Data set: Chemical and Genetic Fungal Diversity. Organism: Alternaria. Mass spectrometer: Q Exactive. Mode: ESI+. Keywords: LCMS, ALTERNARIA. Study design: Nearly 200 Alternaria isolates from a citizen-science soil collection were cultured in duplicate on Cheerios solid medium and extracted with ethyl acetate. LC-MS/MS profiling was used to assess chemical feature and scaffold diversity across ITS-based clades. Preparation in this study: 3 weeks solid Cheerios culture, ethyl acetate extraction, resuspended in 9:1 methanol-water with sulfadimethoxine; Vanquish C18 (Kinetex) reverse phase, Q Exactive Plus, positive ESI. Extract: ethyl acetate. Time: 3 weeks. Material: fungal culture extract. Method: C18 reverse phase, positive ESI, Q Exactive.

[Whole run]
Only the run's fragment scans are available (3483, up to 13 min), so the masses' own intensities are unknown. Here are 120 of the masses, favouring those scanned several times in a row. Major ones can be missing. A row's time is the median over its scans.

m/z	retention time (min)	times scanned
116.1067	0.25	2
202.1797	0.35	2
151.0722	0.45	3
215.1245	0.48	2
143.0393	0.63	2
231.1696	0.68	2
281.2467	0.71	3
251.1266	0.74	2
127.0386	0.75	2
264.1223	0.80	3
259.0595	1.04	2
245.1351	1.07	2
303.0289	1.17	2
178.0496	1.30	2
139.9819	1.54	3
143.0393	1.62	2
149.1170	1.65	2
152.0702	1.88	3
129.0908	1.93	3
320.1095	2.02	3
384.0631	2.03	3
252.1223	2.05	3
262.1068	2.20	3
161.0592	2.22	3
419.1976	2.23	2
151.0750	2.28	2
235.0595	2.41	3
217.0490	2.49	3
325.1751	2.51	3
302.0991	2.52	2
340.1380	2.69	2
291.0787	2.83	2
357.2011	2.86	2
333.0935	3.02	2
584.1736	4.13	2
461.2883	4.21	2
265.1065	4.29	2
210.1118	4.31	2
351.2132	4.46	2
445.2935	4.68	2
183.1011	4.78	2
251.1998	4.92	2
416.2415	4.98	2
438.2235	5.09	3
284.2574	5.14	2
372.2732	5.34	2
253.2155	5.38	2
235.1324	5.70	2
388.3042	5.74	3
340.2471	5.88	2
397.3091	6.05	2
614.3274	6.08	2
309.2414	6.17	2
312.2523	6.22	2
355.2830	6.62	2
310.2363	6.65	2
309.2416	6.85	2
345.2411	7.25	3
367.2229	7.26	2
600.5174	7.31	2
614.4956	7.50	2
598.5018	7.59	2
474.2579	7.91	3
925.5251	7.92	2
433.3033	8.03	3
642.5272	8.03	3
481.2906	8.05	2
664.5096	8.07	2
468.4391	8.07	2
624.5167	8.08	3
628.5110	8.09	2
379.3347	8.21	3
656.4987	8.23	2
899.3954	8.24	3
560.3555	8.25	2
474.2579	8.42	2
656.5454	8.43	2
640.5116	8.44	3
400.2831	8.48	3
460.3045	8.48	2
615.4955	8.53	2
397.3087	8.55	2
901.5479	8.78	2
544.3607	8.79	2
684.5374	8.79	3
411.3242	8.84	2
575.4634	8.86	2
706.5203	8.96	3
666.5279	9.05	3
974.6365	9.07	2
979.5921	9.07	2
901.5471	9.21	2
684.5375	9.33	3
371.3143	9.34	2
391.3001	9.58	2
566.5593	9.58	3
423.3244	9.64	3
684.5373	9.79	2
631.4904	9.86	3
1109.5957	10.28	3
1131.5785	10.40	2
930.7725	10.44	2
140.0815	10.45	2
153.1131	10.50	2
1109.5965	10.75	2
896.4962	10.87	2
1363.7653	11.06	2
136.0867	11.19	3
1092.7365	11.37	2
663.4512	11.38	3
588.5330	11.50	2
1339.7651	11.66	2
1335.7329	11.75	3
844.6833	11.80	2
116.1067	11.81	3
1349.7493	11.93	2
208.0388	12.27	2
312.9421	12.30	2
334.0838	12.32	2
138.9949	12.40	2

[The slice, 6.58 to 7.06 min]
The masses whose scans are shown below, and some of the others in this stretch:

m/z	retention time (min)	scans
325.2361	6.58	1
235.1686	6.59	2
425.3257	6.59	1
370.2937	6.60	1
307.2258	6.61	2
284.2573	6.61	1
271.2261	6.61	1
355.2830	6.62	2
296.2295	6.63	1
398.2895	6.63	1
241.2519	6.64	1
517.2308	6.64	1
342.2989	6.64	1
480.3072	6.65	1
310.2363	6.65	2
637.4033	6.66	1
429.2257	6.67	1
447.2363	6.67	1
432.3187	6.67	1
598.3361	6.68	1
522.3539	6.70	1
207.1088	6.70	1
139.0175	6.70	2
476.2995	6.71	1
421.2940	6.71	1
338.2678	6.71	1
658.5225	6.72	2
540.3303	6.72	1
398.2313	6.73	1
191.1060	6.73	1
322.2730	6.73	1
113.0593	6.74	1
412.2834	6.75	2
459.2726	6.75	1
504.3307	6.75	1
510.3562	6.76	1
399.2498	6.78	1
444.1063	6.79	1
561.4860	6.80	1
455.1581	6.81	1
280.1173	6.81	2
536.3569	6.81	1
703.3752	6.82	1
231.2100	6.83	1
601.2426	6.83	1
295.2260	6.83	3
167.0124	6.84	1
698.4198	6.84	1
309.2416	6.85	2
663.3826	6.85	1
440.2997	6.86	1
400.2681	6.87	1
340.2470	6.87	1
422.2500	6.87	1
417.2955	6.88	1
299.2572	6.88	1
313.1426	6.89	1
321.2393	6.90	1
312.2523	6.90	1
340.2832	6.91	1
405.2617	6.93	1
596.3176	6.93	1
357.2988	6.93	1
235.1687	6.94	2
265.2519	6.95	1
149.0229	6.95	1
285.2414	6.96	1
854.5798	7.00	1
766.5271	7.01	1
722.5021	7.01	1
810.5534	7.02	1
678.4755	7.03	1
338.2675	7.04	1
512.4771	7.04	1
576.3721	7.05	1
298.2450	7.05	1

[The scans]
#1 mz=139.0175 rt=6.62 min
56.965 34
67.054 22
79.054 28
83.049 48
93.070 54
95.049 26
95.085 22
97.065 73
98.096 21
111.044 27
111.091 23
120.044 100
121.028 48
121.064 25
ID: Reads as calcium adduct ion (CaC4H7N2O+). This scan alone may not settle the call. Estimated probability 0.77.

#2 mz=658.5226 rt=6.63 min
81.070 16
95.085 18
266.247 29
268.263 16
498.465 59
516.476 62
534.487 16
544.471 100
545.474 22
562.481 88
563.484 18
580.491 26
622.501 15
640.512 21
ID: C37H72NO8+; most likely C37H71NO8 as [M+H]+. No structure assigned. Estimated probability 0.82.
Annotated peaks:
m/z 81.070 C6H9+
m/z 95.085 C7H11+
m/z 266.247 C17H32NO+
m/z 268.263 C17H34NO+
m/z 498.465 C34H60NO+
m/z 516.476 C34H62NO2+
m/z 534.487 C34H64NO3+
m/z 544.471 C35H62NO3+
m/z 562.481 C35H64NO4+
m/z 580.491 C35H66NO5+ loss of C2H6O3
m/z 622.501 C37H68NO6+ loss of 2 H2O
m/z 640.512 C37H70NO7+ loss of H2O

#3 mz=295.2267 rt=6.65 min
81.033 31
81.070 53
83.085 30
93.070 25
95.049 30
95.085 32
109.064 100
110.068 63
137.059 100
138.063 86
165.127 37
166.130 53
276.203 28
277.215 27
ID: C18H31O3+; most likely C18H30O3 as [M+H]+. No structure assigned. Estimated probability 0.77.
Annotated peaks:
m/z 81.033 C5H5O+
m/z 81.070 C6H9+
m/z 83.085 C6H11+
m/z 93.070 C7H9+
m/z 95.049 C6H7O+
m/z 95.085 C7H11+
m/z 109.064 C7H9O+
m/z 137.059 C8H9O2+
m/z 165.127 C11H17O+
m/z 277.215 C18H29O2+ loss of H2O

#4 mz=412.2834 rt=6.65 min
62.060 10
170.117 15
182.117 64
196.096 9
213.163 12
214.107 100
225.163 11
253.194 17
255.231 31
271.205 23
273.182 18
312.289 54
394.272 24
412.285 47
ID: Ion formula probably C26H38NO3+. Estimated probability 0.76.
Annotated peaks:
m/z 62.060 C2H8NO+
m/z 170.117 C9H16NO2+
m/z 182.117 C10H16NO2+
m/z 196.096 C10H14NO3+
m/z 213.163 C16H21+
m/z 225.163 C17H21+
m/z 253.194 C19H25+
m/z 255.231 C16H31O2+
m/z 271.205 C19H27O+
m/z 394.272 C26H36NO2+ loss of H2O
m/z 412.285 precursor

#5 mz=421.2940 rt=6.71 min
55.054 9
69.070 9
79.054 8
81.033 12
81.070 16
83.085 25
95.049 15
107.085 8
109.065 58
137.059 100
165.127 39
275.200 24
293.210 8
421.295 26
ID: Ion formula probably C25H41O5+. Estimated probability 0.77.
Annotated peaks:
m/z 55.054 C4H7+
m/z 69.070 C5H9+
m/z 79.054 C6H7+
m/z 81.033 C5H5O+
m/z 81.070 C6H9+
m/z 83.085 C6H11+
m/z 95.049 C6H7O+
m/z 107.085 C8H11+
m/z 109.065 C7H9O+
m/z 137.059 C8H9O2+
m/z 165.127 C11H17O+
m/z 275.200 C18H27O2+
m/z 293.210 C18H29O3+
m/z 421.295 precursor

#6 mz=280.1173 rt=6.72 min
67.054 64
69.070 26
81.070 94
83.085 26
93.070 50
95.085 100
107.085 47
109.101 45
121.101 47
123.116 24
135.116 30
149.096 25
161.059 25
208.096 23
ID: Ion formula probably C14H18NO5+. Estimated probability 0.64.
Annotated peaks:
m/z 67.054 C5H7+
m/z 69.070 C5H9+
m/z 81.070 C6H9+
m/z 83.085 C6H11+
m/z 93.070 C7H9+
m/z 95.085 C7H11+
m/z 107.085 C8H11+
m/z 109.101 C8H13+
m/z 123.116 C9H15+
m/z 135.116 C10H15+
m/z 149.096 C10H13O+
m/z 161.059 C10H9O2+
m/z 208.096 C11H14NO3+ loss of C3H4O2
Ranked candidates for C14H17NO5 [M+H]+:
20% C=C1C(O)C2(C(=O)N1OC)C(=CCC)C=CC(=O)C2O
80% other

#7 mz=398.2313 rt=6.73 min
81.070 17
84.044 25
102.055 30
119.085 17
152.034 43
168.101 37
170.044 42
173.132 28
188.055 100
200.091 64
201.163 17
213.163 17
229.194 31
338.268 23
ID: Ion formula probably C24H32NO4+. Estimated probability 0.70.
Annotated peaks:
m/z 81.070 C6H9+
m/z 84.044 C4H6NO+
m/z 102.055 C4H8NO2+
m/z 119.085 C9H11+
m/z 152.034 C7H6NO3+
m/z 168.101 C9H14NO2+
m/z 170.044 C7H8NO4+
m/z 173.132 C13H17+
m/z 200.091 C9H14NO4+
m/z 201.163 C15H21+
m/z 213.163 C16H21+
m/z 229.194 C17H25+
Ranked candidates for C24H31NO4 [M+H]+:
12% CC=CC=CC1C=CC2CC(C)C=CC2C1(C)C(O)=C1C(=O)NC(C(C)O)C1=O (in silico)
4% Altercrasin E, CC=CC1C=C2C=CC3CC(C)CCC3C2(C)C(=O)C12C(=O)NC(C(C)O)C2=O
84% other

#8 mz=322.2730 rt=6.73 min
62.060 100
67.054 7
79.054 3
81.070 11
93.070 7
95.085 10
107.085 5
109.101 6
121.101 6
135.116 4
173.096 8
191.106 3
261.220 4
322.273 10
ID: Tentatively the lipid NAE 18:3 (C20H35NO2, [M+H]+). Estimated probability 0.98.
Annotated peaks:
m/z 62.060 C2H8NO+
m/z 67.054 C5H7+
m/z 81.070 C6H9+
m/z 93.070 C7H9+
m/z 95.085 C7H11+
m/z 107.085 C8H11+
m/z 109.101 C8H13+
m/z 135.116 C10H15+
m/z 173.096 C12H13O+
m/z 322.273 precursor

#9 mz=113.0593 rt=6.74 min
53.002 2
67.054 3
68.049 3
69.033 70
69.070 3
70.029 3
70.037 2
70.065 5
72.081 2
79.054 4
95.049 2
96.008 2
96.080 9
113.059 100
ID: [M+H-H2O]+ of C6H10O3; best candidate, uncertain: (Hydroxyethyl)methacrylate, C=C(C)C(=O)OCCO. Estimated probability 0.67.
Annotated peaks:
m/z 67.054 C5H7+ loss of CH2O2
m/z 69.033 C4H5O+ loss of C2H4O
m/z 69.070 C5H9+ loss of CO2
m/z 113.059 precursor
Ranked candidates for C6H10O3 [M+H-H2O]+:
67% (Hydroxyethyl)methacrylate, C=C(C)C(=O)OCCO
33% other

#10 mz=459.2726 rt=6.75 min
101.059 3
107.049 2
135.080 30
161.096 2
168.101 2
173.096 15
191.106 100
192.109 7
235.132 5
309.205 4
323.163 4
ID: [M+H]+ of C27H38O6, probably CCCCOCCOCC(O)COc1ccc(C(C)(C)c2ccc(OCC3CO3)cc2)cc1. Estimated probability 0.71. Likely class: Benzene and substituted derivatives.
Annotated peaks:
m/z 135.080 C9H11O+
m/z 173.096 C12H13O+
m/z 191.106 C12H15O2+ from *C(C)(C)c1ccc(OCC2CO2)cc1
m/z 235.132 C14H19O3+
m/z 309.205 C18H29O4+ from *C(C)(C)c1ccc(OCC(O)COCCOCCCC)cc1
Ranked candidates for C27H38O6 [M+H]+:
71% CCCCOCCOCC(O)COc1ccc(C(C)(C)c2ccc(OCC3CO3)cc2)cc1
29% other

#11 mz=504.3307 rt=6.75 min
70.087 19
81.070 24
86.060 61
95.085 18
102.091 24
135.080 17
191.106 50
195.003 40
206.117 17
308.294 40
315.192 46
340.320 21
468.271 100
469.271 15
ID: Ion formula probably C29H46NO6+. This scan alone may not settle the call. Estimated probability 0.81.
Annotated peaks:
m/z 81.070 C6H9+
m/z 86.060 C4H8NO+
m/z 95.085 C7H11+
m/z 102.091 C5H12NO+
m/z 135.080 C9H11O+
m/z 191.106 C12H15O2+
m/z 206.117 C12H16NO2+
m/z 308.294 C20H38NO+
m/z 340.320 C21H42NO2+

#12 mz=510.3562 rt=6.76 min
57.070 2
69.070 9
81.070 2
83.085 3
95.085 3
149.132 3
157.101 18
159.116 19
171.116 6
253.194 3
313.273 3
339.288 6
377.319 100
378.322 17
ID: Ion formula probably C32H48NO4+. Estimated probability 0.88.
Annotated peaks:
m/z 69.070 C5H9+
m/z 157.101 C12H13+
m/z 159.116 C12H15+
m/z 171.116 C13H15+
m/z 339.288 C21H39O3+
m/z 377.319 C28H41+

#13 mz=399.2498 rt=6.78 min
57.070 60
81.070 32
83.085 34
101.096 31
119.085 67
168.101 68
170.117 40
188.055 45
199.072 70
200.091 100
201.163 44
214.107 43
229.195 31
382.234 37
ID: Ion formula probably C18H40O7P+. Estimated probability 0.78.
Annotated peaks:
m/z 57.070 C4H9+
m/z 81.070 C6H9+
m/z 83.085 C6H11+
m/z 101.096 C6H13O+
m/z 119.085 C9H11+
m/z 199.072 C6H16O5P+
m/z 201.163 C15H21+
m/z 229.195 C17H25+

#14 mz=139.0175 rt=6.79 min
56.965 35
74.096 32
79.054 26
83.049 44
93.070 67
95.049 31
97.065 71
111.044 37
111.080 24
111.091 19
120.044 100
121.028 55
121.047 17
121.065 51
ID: Reads as calcium adduct ion (CaC4H7N2O+). This scan alone may not settle the call. Estimated probability 0.77.

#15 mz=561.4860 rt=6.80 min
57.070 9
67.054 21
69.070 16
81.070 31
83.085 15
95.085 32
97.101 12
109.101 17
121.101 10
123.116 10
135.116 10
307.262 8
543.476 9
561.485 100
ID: The ion is C36H65O4+. Estimated probability 1.00.
Annotated peaks:
m/z 57.070 C4H9+
m/z 67.054 C5H7+
m/z 69.070 C5H9+
m/z 81.070 C6H9+
m/z 83.085 C6H11+
m/z 95.085 C7H11+
m/z 97.101 C7H13+
m/z 109.101 C8H13+
m/z 123.116 C9H15+
m/z 135.116 C10H15+
m/z 307.262 C20H35O2+
m/z 543.476 C36H63O3+ loss of H2O
m/z 561.485 precursor

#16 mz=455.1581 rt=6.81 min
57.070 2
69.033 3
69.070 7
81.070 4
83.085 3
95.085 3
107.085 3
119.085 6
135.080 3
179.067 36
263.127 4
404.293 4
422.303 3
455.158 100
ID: C24H29ClNaO5+; most likely C24H29ClO5 as [M+Na]+. No structure assigned. This scan alone may not settle the call. Estimated probability 0.75.
Annotated peaks:
m/z 57.070 C4H9+
m/z 69.033 C4H5O+
m/z 69.070 C5H9+
m/z 81.070 C6H9+
m/z 83.085 C6H11+
m/z 95.085 C7H11+
m/z 107.085 C8H11+
m/z 119.085 C9H11+
m/z 135.080 C9H11O+
m/z 179.067 C8H12NaO3+
m/z 263.127 C15H19O4+
m/z 455.158 precursor

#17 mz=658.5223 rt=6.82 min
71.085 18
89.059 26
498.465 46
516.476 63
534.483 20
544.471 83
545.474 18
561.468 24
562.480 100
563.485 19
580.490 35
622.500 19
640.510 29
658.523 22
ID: C37H72NO8+; most likely C37H71NO8 as [M+H]+. No structure assigned. Estimated probability 0.80.
Annotated peaks:
m/z 71.085 C5H11+
m/z 498.465 C34H60NO+
m/z 516.476 C34H62NO2+
m/z 544.471 C35H62NO3+
m/z 562.480 C35H64NO4+
m/z 580.490 C35H66NO5+ loss of C2H6O3
m/z 658.523 precursor

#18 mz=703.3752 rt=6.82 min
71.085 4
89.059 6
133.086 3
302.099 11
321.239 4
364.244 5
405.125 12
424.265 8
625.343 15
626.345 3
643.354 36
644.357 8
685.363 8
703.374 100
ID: Mass differences fit H2O to 685.363, C2H4O2 to 643.354. Fragments with one fitting formula: 133.086 C6H13O3+, 89.059 C4H9O2+, 71.085 C5H11+. Commonly read as 89.059 (polyethylene glycol unit), though other structures fit.

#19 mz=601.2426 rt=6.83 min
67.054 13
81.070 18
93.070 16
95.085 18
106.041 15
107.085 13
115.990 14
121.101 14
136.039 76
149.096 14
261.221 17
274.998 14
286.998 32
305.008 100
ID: Fragments with one fitting formula: 149.096 C10H13O+, 107.085 C8H11+, 95.085 C7H11+, 93.070 C7H9+, 81.070 C6H9+, 67.054 C5H7+.

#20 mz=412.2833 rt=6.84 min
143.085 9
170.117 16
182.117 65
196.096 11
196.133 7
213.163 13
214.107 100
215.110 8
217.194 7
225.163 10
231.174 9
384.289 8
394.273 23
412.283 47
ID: The ion is C26H38NO3+. Estimated probability 0.99. Likely class: Prenol lipids.
Annotated peaks:
m/z 143.085 C11H11+
m/z 170.117 C9H16NO2+
m/z 182.117 C10H16NO2+
m/z 196.096 C10H14NO3+
m/z 196.133 C11H18NO2+
m/z 213.163 C16H21+
m/z 217.194 C16H25+
m/z 225.163 C17H21+
m/z 231.174 C16H23O+
m/z 384.289 C25H38NO2+ loss of CO
m/z 394.273 C26H36NO2+ loss of H2O
m/z 412.283 precursor

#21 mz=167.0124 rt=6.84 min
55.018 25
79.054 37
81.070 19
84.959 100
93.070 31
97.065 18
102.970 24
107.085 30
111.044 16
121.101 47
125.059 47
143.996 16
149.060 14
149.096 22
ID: Ion formula probably C11H3O2+. May be an in-source fragment. Much of the strong signal is not assigned to this ion.

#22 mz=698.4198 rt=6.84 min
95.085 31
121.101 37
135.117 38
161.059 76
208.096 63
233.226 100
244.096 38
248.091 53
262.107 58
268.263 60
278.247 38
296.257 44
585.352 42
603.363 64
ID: Fragments with one fitting formula: 135.117 C10H15+, 95.085 C7H11+. Candidate ion formulas, none certain: C33H65NO12P+ 0.14.

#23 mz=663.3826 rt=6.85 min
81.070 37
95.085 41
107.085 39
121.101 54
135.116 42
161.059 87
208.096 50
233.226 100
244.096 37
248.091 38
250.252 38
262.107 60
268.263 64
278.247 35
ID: Fragments with one fitting formula: 135.116 C10H15+, 107.085 C8H11+, 95.085 C7H11+, 81.070 C6H9+. Candidate ion formulas, none certain: C35H55N2O10+ 0.33.

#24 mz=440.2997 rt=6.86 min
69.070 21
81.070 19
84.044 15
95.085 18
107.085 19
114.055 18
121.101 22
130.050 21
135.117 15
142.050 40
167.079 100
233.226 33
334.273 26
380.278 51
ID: Ion formula probably C24H42NO6+. Estimated probability 0.61.
Annotated peaks:
m/z 69.070 C5H9+
m/z 81.070 C6H9+
m/z 95.085 C7H11+
m/z 107.085 C8H11+
m/z 135.117 C10H15+
m/z 233.226 C17H29+
m/z 334.273 C21H36NO2+
m/z 380.278 C22H38NO4+ loss of C2H4O2

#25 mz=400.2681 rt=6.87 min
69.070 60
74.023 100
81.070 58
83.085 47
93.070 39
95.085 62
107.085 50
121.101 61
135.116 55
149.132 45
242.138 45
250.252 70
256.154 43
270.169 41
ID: The ion is C21H38NO6+. Estimated probability 0.96.
Annotated peaks:
m/z 69.070 C5H9+
m/z 74.023 C2H4NO2+
m/z 81.070 C6H9+
m/z 83.085 C6H11+
m/z 93.070 C7H9+
m/z 95.085 C7H11+
m/z 107.085 C8H11+
m/z 135.116 C10H15+
m/z 149.132 C11H17+
m/z 242.138 C12H20NO4+
m/z 250.252 C17H32N+
m/z 256.154 C13H22NO4+
m/z 270.169 C14H24NO4+

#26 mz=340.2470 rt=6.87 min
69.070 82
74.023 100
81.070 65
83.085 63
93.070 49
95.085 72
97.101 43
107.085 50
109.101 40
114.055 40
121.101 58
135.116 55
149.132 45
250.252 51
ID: The ion is C19H34NO4+. Estimated probability 0.98.
Annotated peaks:
m/z 69.070 C5H9+
m/z 74.023 C2H4NO2+
m/z 81.070 C6H9+
m/z 83.085 C6H11+
m/z 93.070 C7H9+
m/z 95.085 C7H11+
m/z 97.101 C7H13+
m/z 107.085 C8H11+
m/z 109.101 C8H13+
m/z 114.055 C5H8NO2+
m/z 135.116 C10H15+
m/z 149.132 C11H17+
m/z 250.252 C17H32N+ loss of C2H2O4

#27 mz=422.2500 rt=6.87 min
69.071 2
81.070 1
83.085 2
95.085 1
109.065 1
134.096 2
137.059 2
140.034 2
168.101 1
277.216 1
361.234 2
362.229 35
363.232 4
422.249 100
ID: The ion is C21H37NNaO6+. Another ion of the same compound would help confirm this. Estimated probability 0.94.
Annotated peaks:
m/z 69.071 C5H9+
m/z 83.085 C6H11+
m/z 134.096 C9H12N+
m/z 137.059 C8H9O2+
m/z 140.034 C6H6NO3+
m/z 361.234 C20H34NaO4+ loss of CH3NO2
m/z 362.229 C19H33NNaO4+ loss of C2H4O2
m/z 422.249 precursor

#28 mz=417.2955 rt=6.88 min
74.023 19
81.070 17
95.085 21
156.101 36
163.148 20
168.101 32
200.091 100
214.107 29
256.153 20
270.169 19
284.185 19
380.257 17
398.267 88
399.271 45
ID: Fragments with one fitting formula: 163.148 C12H19+, 156.101 C8H14NO2+, 95.085 C7H11+, 81.070 C6H9+, 74.023 C2H4NO2+.

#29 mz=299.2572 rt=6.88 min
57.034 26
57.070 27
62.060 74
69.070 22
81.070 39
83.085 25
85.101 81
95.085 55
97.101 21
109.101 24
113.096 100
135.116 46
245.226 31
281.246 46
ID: C18H35O3+; most likely C18H34O3 as [M+H]+. No structure assigned. Estimated probability 0.77.
Annotated peaks:
m/z 57.034 C3H5O+
m/z 57.070 C4H9+
m/z 69.070 C5H9+
m/z 81.070 C6H9+
m/z 83.085 C6H11+
m/z 85.101 C6H13+
m/z 95.085 C7H11+
m/z 97.101 C7H13+
m/z 109.101 C8H13+
m/z 113.096 C7H13O+
m/z 135.116 C10H15+
m/z 245.226 C18H29+ loss of 3 H2O
m/z 281.246 C18H33O2+ loss of H2O

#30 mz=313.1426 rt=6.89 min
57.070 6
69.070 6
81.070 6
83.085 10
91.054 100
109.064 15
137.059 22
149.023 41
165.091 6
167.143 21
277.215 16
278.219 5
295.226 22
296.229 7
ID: [M+H]+ of C19H20O4; a weak lead is Benzyl butyl phthalate, CCCCOC(=O)c1ccccc1C(=O)OCc1ccccc1 or something close to it. Estimated probability 0.63.
Annotated peaks:
m/z 57.070 C4H9+
m/z 69.070 C5H9+
m/z 81.070 C6H9+
m/z 83.085 C6H11+
m/z 91.054 C7H7+
m/z 109.064 C7H9O+
m/z 137.059 C8H9O2+
m/z 149.023 C8H5O3+
m/z 165.091 C10H13O2+
Ranked candidates for C19H20O4 [M+H]+:
14% Benzyl butyl phthalate, CCCCOC(=O)c1ccccc1C(=O)OCc1ccccc1
86% other

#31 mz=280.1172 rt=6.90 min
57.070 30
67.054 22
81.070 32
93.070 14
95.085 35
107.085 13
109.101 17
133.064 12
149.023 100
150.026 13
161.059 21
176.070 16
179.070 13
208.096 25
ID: Ion formula probably C14H18NO5+. Estimated probability 0.64.
Annotated peaks:
m/z 57.070 C4H9+
m/z 67.054 C5H7+
m/z 81.070 C6H9+
m/z 93.070 C7H9+
m/z 95.085 C7H11+
m/z 107.085 C8H11+
m/z 109.101 C8H13+
m/z 133.064 C9H9O+
m/z 149.023 C8H5O3+
m/z 161.059 C10H9O2+
m/z 176.070 C10H10NO2+
m/z 179.070 C10H11O3+
m/z 208.096 C11H14NO3+ loss of C3H4O2
Ranked candidates for C14H17NO5 [M+H]+:
21% C=C1C(O)C2(C(=O)N1OC)C(=CCC)C=CC(=O)C2O
79% other

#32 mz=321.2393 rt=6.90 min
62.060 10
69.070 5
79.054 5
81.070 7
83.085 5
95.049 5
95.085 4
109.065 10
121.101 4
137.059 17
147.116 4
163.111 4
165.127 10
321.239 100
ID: Comes out with scan 29, and the two masses fit one molecule, C18H34O3, as [M+H]+ there and [M+Na]+ here. That would make the ion C18H34NaO3+.
Annotated peaks:
m/z 69.070 C5H9+
m/z 79.054 C6H7+
m/z 81.070 C6H9+
m/z 83.085 C6H11+
m/z 95.049 C6H7O+
m/z 95.085 C7H11+
m/z 109.065 C7H9O+
m/z 147.116 C11H15+
m/z 163.111 C11H15O+
m/z 165.127 C11H17O+
m/z 321.239 precursor

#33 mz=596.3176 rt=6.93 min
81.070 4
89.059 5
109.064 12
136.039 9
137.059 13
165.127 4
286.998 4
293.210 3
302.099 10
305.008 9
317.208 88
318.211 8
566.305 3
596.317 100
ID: Fragments with one fitting formula: 137.059 C8H9O2+, 109.064 C7H9O+, 89.059 C4H9O2+.

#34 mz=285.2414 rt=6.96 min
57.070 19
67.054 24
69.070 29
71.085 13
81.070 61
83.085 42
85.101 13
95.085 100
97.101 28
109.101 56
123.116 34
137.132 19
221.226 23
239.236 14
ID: The ion is C17H33O3+. Estimated probability 1.00.
Annotated peaks:
m/z 57.070 C4H9+
m/z 67.054 C5H7+
m/z 69.070 C5H9+
m/z 71.085 C5H11+
m/z 81.070 C6H9+
m/z 83.085 C6H11+
m/z 85.101 C6H13+
m/z 95.085 C7H11+
m/z 97.101 C7H13+
m/z 109.101 C8H13+
m/z 123.116 C9H15+
m/z 137.132 C10H17+
m/z 221.226 C16H29+ loss of CH2O2 + H2O
m/z 239.236 C16H31O+ loss of CH2O2

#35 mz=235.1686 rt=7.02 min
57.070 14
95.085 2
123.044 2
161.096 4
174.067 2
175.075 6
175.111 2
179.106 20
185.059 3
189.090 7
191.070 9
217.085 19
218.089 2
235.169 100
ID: C15H23O2+; most likely C15H22O2 as [M+H]+. No structure assigned.

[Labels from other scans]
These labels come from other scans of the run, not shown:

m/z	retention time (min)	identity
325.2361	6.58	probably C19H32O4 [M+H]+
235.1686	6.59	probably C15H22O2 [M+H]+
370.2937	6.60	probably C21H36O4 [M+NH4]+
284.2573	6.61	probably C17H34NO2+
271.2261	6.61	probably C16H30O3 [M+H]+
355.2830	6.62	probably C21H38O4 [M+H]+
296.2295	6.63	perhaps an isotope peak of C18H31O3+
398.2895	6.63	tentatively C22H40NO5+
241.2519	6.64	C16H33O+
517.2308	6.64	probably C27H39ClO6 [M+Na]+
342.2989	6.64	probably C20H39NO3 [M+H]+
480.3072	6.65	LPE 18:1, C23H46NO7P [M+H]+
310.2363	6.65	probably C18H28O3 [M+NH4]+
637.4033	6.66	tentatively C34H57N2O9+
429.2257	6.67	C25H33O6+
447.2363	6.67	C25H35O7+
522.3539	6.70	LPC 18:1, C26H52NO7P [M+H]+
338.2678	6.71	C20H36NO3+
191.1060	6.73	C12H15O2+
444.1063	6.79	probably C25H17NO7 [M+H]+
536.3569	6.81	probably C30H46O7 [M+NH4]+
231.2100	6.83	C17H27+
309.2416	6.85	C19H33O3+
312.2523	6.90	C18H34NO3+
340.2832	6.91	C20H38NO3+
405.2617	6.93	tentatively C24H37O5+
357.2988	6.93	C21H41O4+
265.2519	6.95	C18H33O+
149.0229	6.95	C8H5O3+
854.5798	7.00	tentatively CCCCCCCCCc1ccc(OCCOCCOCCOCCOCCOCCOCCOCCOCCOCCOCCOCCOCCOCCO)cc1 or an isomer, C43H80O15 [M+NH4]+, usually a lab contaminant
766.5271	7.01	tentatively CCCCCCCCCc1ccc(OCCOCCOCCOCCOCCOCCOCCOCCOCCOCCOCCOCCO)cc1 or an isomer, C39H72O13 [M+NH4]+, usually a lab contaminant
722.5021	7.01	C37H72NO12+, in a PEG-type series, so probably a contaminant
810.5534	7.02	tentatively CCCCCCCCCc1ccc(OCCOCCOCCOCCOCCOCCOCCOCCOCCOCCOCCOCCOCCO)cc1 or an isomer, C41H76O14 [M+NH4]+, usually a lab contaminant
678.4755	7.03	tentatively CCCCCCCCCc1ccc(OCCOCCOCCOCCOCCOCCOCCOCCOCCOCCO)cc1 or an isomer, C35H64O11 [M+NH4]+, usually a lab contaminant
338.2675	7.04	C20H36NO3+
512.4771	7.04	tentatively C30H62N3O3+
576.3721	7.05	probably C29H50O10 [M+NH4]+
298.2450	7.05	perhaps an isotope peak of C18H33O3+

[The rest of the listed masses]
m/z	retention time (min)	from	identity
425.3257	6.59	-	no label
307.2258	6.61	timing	probably [M+H-H2O]+ of the molecule that gives 325.2361 (C19H32O4)
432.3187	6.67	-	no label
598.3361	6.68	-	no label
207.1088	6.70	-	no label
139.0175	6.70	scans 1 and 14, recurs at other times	probably a calcium adduct ion (perhaps background, or a peak's tail)
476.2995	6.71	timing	probably [M+NH4]+ of the molecule that gives 459.2726 (C27H38O6), usually a lab contaminant
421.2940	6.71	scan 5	tentatively C25H41O5+
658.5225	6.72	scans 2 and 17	probably C37H71NO8 [M+H]+
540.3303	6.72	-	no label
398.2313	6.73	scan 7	tentatively C24H32NO4+
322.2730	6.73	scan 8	tentatively NAE 18:3, C20H35NO2 [M+H]+
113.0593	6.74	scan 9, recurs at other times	tentatively (Hydroxyethyl)methacrylate, C6H10O3 [M+H-H2O]+, usually a lab contaminant (perhaps background, or a peak's tail)
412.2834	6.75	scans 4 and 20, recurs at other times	tentatively C26H38NO3+ (perhaps background, or a peak's tail)
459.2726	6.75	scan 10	likely CCCCOCCOCC(O)COc1ccc(C(C)(C)c2ccc(OCC3CO3)cc2)cc1, C27H38O6 [M+H]+, usually a lab contaminant
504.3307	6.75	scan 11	tentatively C29H46NO6+
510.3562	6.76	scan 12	tentatively C32H48NO4+
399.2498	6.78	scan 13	tentatively C18H40O7P+
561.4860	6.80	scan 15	C36H65O4+
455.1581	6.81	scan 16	probably C24H29ClO5 [M+Na]+
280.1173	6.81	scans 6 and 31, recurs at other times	tentatively C14H18NO5+ (perhaps background, or a peak's tail)
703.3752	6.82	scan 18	no label
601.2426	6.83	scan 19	no label
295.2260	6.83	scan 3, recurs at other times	probably C18H30O3 [M+H]+ (perhaps background, or a peak's tail)
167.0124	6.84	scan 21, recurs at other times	tentatively C11H3O2+ (the spectrum may be mixed) (perhaps background, or a peak's tail)
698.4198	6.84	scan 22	no label
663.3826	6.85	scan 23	no label
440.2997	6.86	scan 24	tentatively C24H42NO6+
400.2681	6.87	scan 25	C21H38NO6+
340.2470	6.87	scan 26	C19H34NO4+
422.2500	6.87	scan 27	probably C21H37NNaO6+
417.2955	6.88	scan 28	no label
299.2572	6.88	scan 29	probably C18H34O3 [M+H]+
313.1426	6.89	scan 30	tentatively Benzyl butyl phthalate or an isomer, C19H20O4 [M+H]+, usually a lab contaminant
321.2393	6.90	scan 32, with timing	probably [M+Na]+ of the molecule that gives 299.2572 (C18H34O3)
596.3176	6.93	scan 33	no label
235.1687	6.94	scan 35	probably C15H22O2 [M+H]+
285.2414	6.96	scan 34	C17H33O3+

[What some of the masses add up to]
- At 6.58 min, 2 masses probably come from one molecule, C19H32O4: 325.2361 [M+H]+ and 307.2258 [M+H-H2O]+.
- At 6.75 min, 2 masses probably come from one molecule, likely CCCCOCCOCC(O)COc1ccc(C(C)(C)c2ccc(OCC3CO3)cc2)cc1 (C27H38O6), usually a lab contaminant: 459.2726 [M+H]+ and 476.2995 [M+NH4]+.
- At 6.88 min, 2 masses probably come from one molecule, C18H34O3: 299.2572 [M+H]+ and 321.2393 [M+Na]+.